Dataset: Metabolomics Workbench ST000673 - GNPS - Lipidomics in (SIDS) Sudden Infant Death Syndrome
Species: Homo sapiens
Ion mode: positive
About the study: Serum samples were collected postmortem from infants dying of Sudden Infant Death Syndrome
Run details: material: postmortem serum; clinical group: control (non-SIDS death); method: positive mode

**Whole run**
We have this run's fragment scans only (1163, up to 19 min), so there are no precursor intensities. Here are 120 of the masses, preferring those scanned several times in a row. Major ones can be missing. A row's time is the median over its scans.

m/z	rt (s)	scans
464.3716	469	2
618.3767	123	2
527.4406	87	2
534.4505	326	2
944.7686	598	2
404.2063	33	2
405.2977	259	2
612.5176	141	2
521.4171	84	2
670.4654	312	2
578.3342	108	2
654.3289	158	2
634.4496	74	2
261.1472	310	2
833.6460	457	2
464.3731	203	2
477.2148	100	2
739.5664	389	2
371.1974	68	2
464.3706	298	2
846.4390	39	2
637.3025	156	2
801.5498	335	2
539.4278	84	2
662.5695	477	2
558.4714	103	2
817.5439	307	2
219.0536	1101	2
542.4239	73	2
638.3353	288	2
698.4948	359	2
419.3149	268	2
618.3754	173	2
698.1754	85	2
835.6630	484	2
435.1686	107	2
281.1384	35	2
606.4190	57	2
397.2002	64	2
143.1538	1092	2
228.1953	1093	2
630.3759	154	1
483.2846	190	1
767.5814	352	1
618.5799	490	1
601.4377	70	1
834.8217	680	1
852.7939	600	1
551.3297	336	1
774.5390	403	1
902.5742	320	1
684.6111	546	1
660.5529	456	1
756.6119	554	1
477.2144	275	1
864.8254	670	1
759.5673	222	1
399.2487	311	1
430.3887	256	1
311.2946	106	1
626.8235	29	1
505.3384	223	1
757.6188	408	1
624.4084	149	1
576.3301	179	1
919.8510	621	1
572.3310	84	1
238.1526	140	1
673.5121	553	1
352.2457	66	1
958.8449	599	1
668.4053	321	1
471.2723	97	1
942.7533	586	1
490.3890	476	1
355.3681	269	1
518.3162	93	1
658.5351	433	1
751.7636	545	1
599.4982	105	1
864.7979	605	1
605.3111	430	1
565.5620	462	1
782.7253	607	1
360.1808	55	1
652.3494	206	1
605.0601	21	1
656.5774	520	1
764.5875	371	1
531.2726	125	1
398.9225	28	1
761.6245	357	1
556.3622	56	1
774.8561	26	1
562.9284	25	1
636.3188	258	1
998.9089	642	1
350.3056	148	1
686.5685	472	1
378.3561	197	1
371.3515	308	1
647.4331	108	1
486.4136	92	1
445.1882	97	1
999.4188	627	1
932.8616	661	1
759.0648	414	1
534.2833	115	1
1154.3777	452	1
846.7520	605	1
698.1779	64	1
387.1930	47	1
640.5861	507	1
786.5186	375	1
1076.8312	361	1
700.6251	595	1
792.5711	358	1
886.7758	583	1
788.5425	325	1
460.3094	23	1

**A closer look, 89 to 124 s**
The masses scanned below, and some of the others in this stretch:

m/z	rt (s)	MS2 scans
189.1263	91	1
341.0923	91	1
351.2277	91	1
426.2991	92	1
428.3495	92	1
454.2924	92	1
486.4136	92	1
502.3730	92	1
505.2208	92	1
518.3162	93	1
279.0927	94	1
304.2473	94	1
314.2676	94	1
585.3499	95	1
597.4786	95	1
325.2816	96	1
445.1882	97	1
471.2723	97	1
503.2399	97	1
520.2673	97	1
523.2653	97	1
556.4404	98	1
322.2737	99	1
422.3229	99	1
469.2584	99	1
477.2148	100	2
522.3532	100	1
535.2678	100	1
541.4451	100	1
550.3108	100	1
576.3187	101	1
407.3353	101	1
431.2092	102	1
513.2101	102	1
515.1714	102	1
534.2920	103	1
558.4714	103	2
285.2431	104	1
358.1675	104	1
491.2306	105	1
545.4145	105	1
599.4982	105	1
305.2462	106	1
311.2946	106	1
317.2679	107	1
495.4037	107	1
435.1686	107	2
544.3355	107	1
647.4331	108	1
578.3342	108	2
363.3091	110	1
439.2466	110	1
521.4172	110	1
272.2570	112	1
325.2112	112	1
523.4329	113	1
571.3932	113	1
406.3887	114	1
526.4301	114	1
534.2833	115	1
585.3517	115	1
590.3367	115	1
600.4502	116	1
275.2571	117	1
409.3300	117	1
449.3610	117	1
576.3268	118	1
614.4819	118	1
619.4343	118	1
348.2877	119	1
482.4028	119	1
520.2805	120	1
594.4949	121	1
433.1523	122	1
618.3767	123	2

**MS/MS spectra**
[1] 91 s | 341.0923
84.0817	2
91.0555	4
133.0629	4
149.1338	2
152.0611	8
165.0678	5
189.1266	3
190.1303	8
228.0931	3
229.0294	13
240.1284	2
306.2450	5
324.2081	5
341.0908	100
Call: Small ions: 91.0555 C7H7+, 84.0817 C5H10N+. Often a marker: 91.0555 (benzyl or tropylium), 84.0817 (lysine or pipecolate immonium); isomers are possible.

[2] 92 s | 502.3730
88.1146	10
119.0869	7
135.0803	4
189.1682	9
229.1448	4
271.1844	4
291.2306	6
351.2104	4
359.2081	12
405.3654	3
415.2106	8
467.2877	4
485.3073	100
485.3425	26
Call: Tentative composition C27H52NO7+.

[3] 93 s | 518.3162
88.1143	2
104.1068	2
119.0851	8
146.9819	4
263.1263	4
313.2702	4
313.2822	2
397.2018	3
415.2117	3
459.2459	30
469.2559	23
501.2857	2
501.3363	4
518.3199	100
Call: C24H50NNaO7P+; most likely C24H50NO7P as [M+Na]+. No structure assigned. This scan alone may not settle the call. Estimated probability 0.71.
Peaks:
- 104.1068 C5H14NO+
- 119.0851 C9H11+
- 146.9819 C2H5NaO4P+
- 459.2459 C21H41NaO7P+
- 518.3199 C24H50NNaO7P+ (precursor)

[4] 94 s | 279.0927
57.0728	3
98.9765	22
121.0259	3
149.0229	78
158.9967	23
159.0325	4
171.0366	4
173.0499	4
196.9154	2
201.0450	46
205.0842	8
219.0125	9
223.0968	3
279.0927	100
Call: The ion is C18H16OP+.

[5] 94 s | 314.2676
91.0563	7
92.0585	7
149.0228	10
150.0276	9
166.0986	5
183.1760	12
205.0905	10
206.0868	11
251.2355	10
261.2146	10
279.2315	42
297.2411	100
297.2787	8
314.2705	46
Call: C18H36NO3+; most likely C18H32O3 as [M+NH4]+. No structure assigned. This scan alone may not settle the call. Estimated probability 0.84.
Peaks:
- 251.2355 C17H31O+
- 279.2315 C18H31O2+
- 297.2411 C18H33O3+
- 314.2705 C18H36NO3+ (precursor)

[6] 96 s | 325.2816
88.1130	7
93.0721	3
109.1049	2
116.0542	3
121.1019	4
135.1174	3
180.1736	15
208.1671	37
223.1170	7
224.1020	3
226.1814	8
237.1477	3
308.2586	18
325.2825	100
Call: Small ions: 121.1019 C9H13+, 88.1130 C5H14N+.

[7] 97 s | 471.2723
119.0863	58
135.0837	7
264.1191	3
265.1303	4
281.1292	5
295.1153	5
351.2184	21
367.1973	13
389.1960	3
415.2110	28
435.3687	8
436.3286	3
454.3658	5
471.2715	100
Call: Tentative composition C28H39O6+. Estimated probability 0.59.
Candidates for C28H38O6 [M+H]+, with the chance of each:
- 0.10 CCCCOc1cc2oc3cc(O)c(CCC(C)C)c(O)c3c(=O)c2c(CCC(C)C)c1OC
- 0.05 CCCCCCC(=O)c1c(O)cc(O)c2c1OC1=C(C(=O)C(C)(C)C(=O)C1(C)C)C2CC(C)C
- 0.85 something else
Peaks:
- 119.0863 C9H11+
- 295.1153 C15H19O6+
- 351.2184 C20H31O5+
- 389.1960 C22H29O6+
- 415.2110 C24H31O6+
- 471.2715 C28H39O6+ (precursor)

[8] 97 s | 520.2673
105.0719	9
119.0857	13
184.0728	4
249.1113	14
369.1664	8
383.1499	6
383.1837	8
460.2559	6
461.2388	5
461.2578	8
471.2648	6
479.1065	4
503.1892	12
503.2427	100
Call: Tentative composition C31H38NO6+. Estimated probability 0.58.
Peaks:
- 119.0857 C9H11+
- 249.1113 C14H17O4+
- 383.1499 C22H23O6+
- 383.1837 C23H27O5+
- 503.2427 C31H35O6+

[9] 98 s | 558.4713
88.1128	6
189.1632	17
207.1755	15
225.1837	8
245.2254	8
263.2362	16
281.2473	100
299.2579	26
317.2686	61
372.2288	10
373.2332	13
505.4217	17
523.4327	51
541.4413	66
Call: Tentative composition C32H64NO6+. Estimated probability 0.89.
Peaks:
- 189.1632 C14H21+
- 207.1755 C14H23O+
- 225.1837 C14H25O2+
- 245.2254 C18H29+
- 263.2362 C18H31O+
- 281.2473 C18H33O2+
- 299.2579 C18H35O3+
- 317.2686 C18H37O4+
- 505.4217 C32H57O4+
- 523.4327 C32H59O5+

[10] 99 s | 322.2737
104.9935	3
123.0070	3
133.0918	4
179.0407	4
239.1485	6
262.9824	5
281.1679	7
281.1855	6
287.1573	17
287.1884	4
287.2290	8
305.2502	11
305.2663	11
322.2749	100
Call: Tentative composition C20H36NO2+.

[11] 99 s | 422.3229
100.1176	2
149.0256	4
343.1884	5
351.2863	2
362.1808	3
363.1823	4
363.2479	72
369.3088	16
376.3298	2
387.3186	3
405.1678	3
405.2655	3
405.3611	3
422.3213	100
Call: A weak lead: CAR 16:0, C23H45NO4, [M+Na]+. This scan alone may not settle the call. Estimated probability 0.57.
Peaks:
- 363.2479 C20H36NaO4+
- 422.3213 C23H45NNaO4+ (precursor)

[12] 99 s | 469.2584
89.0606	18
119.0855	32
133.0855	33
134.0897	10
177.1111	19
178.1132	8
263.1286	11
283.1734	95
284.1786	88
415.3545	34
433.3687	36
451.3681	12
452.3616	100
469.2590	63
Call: Small ions: 119.0855 C9H11+, 89.0606 C4H9O2+. Often a marker: 89.0606 (polyethylene glycol unit); isomers are possible.

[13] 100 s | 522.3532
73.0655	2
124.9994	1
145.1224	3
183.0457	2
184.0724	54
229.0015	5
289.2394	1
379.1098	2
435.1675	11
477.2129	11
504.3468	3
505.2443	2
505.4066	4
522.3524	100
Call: Tentative composition C26H53NO7P+. Estimated probability 0.88.
Peaks:
- 145.1224 C8H17O2+
- 184.0724 C5H15NO4P+
- 504.3468 C26H51NO6P+
- 522.3524 C26H53NO7P+ (precursor)

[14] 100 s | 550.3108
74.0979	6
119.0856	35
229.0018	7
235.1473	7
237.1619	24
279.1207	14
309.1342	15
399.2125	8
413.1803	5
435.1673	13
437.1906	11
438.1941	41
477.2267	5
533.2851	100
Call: Neutral losses: NH3 to 533.2851. Small ions: 119.0856 C9H11+. Formula candidates: C28H44N3O8+ 0.21.

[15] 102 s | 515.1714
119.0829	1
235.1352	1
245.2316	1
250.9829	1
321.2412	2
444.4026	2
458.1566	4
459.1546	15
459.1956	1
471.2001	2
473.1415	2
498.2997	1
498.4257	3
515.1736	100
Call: Tentative composition C22H38KO7P2+. This ion alone may not settle the call.

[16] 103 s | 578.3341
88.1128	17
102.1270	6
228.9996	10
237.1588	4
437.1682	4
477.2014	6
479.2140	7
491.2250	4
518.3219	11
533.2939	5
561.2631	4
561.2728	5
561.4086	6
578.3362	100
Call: Small ions: 102.1270 C6H16N+, 88.1128 C5H14N+.

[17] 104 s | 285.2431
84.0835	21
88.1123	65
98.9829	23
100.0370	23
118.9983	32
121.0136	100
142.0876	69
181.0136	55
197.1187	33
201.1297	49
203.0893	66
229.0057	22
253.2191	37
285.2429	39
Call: Neutral losses: CH4O to 253.2191.

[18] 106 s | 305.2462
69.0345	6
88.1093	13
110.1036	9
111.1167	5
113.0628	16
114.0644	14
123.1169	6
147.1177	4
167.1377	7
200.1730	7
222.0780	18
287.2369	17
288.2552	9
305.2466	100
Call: C20H33O2+; most likely C20H32O2 as [M+H]+. No structure assigned.

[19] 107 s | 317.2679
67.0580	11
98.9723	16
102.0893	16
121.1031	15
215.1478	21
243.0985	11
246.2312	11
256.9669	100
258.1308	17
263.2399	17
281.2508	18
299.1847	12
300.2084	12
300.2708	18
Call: Tentative composition C18H37O4+. This scan alone may not settle the call.

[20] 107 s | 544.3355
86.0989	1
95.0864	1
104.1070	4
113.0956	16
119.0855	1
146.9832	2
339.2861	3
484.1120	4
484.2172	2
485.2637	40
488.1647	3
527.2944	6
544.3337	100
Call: Neutral losses: C3H9N to 485.2637. Formula candidates: C26H52NNaO7P+ 0.77. The first would be C26H52NO7P as [M+Na]+. Assuming C26H52NNaO7P+: fragment formulas: 485.2637 C23H43NaO7P+, 339.2861 C19H40NaO3+, 146.9832 C4H4O4P+, 113.0956 C7H13O+, 104.1070 C5H14NO+. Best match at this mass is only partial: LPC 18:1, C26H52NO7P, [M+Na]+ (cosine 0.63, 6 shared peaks).

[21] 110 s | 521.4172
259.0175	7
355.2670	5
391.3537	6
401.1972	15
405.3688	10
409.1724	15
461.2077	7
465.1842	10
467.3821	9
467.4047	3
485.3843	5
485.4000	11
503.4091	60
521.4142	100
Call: Neutral losses: H2O to 503.4091, 2 H2O to 485.4000. Formula candidates: C30H58NaO5+ 0.09.

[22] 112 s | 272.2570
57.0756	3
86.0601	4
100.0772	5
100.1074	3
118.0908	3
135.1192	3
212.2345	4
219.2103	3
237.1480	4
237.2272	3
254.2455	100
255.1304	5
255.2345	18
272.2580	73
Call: Tentative composition C16H34NO2+. This scan alone may not settle the call.

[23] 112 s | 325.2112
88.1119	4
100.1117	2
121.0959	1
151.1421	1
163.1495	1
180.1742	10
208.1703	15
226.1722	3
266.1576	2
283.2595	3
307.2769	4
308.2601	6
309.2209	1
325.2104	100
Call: Small ions: 121.0959 C4H13N2O2+, 100.1117 C6H14N+, 88.1119 C5H14N+.

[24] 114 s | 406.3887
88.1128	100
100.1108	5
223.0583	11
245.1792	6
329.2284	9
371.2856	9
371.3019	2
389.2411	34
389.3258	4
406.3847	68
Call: Small ions: 100.1108 C6H14N+, 88.1128 C5H14N+.

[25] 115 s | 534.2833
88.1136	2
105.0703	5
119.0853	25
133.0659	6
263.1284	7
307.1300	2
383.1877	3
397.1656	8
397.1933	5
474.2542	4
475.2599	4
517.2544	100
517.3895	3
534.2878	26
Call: Small ions: 119.0853 C9H11+, 105.0703 C8H9+. Formula candidates: C24H44N3O8S+ 0.30.

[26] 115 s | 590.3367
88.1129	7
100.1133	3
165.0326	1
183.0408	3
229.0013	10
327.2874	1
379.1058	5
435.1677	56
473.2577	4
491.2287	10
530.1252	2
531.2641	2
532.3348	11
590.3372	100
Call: Small ions: 100.1133 C6H14N+, 88.1129 C5H14N+.

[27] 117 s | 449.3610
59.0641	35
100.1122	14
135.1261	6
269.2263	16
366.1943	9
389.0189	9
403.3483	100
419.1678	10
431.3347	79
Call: Tentative composition C28H49O4+. This scan alone may not settle the call.

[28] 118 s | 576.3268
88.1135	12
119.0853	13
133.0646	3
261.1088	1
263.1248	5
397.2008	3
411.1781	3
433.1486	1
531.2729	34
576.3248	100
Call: Neutral losses: C2H7N to 531.2729. Small ions: 119.0853 C9H11+.

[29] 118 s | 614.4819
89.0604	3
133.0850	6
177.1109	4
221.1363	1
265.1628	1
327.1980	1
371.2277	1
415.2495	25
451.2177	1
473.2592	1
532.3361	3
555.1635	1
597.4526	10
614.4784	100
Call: C31H68NO10+; most likely C31H64O10 as [M+NH4]+. No structure assigned.

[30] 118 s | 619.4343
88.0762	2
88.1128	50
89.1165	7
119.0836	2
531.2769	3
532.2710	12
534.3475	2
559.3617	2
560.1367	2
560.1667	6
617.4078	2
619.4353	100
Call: Comes out with scan 29, and the two masses fit one molecule, C31H64O10, as [M+NH4]+ there and [M+Na]+ here. So this ion is probably C31H64NaO10+.

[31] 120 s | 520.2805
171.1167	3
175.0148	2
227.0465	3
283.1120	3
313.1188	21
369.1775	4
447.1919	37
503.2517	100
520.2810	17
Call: Formula candidates: C30H38N3O5+ 0.26; C25H43N3NaO5S+ 0.11.

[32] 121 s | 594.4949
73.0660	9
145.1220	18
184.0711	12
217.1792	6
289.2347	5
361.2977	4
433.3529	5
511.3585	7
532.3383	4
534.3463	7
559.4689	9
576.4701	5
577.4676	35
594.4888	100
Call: Neutral losses: NH3 to 577.4676. Small ions: 73.0660 C4H9O+.

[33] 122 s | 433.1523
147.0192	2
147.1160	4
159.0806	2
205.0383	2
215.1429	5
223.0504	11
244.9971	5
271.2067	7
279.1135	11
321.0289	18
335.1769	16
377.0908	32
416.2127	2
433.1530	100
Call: Neutral losses: C4H8 to 377.0908, H3PO4 to 335.1769. Formula candidates: C21H26N2O6P+ 0.08.

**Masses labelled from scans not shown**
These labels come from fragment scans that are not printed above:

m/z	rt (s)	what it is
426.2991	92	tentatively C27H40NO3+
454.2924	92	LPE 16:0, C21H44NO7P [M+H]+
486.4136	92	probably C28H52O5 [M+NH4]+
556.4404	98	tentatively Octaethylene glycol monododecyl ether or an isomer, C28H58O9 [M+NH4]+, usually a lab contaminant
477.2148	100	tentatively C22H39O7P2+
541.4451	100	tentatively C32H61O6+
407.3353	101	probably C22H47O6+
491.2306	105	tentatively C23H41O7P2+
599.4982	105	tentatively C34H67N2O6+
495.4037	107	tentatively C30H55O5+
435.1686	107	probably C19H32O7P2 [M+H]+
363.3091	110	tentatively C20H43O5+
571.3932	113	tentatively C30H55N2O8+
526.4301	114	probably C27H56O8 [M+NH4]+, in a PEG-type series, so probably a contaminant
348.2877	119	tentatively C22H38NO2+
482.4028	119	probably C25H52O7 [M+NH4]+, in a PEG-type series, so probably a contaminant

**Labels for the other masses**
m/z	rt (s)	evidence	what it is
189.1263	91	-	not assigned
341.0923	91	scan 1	not assigned
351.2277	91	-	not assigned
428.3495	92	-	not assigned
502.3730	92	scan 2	tentatively C27H52NO7+, in a PEG-type series, so probably a contaminant
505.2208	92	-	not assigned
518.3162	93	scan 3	probably C24H50NO7P [M+Na]+
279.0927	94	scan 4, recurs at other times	probably C18H16OP+ (perhaps background, or a peak's tail)
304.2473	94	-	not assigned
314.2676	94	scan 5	probably C18H32O3 [M+NH4]+
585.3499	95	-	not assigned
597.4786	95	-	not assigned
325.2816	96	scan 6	not assigned
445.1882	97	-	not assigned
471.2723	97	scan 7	tentatively C28H39O6+
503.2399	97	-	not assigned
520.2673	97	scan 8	tentatively C31H38NO6+
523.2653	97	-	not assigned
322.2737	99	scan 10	tentatively C20H36NO2+
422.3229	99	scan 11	tentatively CAR 16:0, C23H45NO4 [M+Na]+
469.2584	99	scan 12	not assigned
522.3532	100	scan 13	tentatively C26H53NO7P+
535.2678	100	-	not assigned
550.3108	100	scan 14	not assigned
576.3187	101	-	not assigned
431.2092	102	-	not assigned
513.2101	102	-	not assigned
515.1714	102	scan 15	tentatively C22H38KO7P2+
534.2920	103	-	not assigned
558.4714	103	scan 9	tentatively C32H64NO6+
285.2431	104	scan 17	not assigned
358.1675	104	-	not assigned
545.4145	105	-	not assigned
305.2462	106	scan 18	probably C20H32O2 [M+H]+
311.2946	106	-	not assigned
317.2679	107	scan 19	tentatively C18H37O4+
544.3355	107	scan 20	not assigned
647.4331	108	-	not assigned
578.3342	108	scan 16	not assigned
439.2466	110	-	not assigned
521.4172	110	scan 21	not assigned
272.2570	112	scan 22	tentatively C16H34NO2+
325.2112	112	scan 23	not assigned
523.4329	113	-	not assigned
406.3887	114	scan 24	not assigned
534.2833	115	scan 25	not assigned
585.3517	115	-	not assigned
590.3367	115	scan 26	not assigned
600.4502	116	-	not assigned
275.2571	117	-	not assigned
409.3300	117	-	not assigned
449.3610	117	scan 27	tentatively C28H49O4+
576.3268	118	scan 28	not assigned
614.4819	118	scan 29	probably C31H64O10 [M+NH4]+
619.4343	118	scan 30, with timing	probably [M+Na]+ of the molecule that gives 614.4819 (C31H64O10)
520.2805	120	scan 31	not assigned
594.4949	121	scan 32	not assigned
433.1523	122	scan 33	not assigned
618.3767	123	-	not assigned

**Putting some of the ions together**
- At 118 s, 2 masses probably come from one molecule, C31H64O10: 614.4819 [M+NH4]+ and 619.4343 [M+Na]+.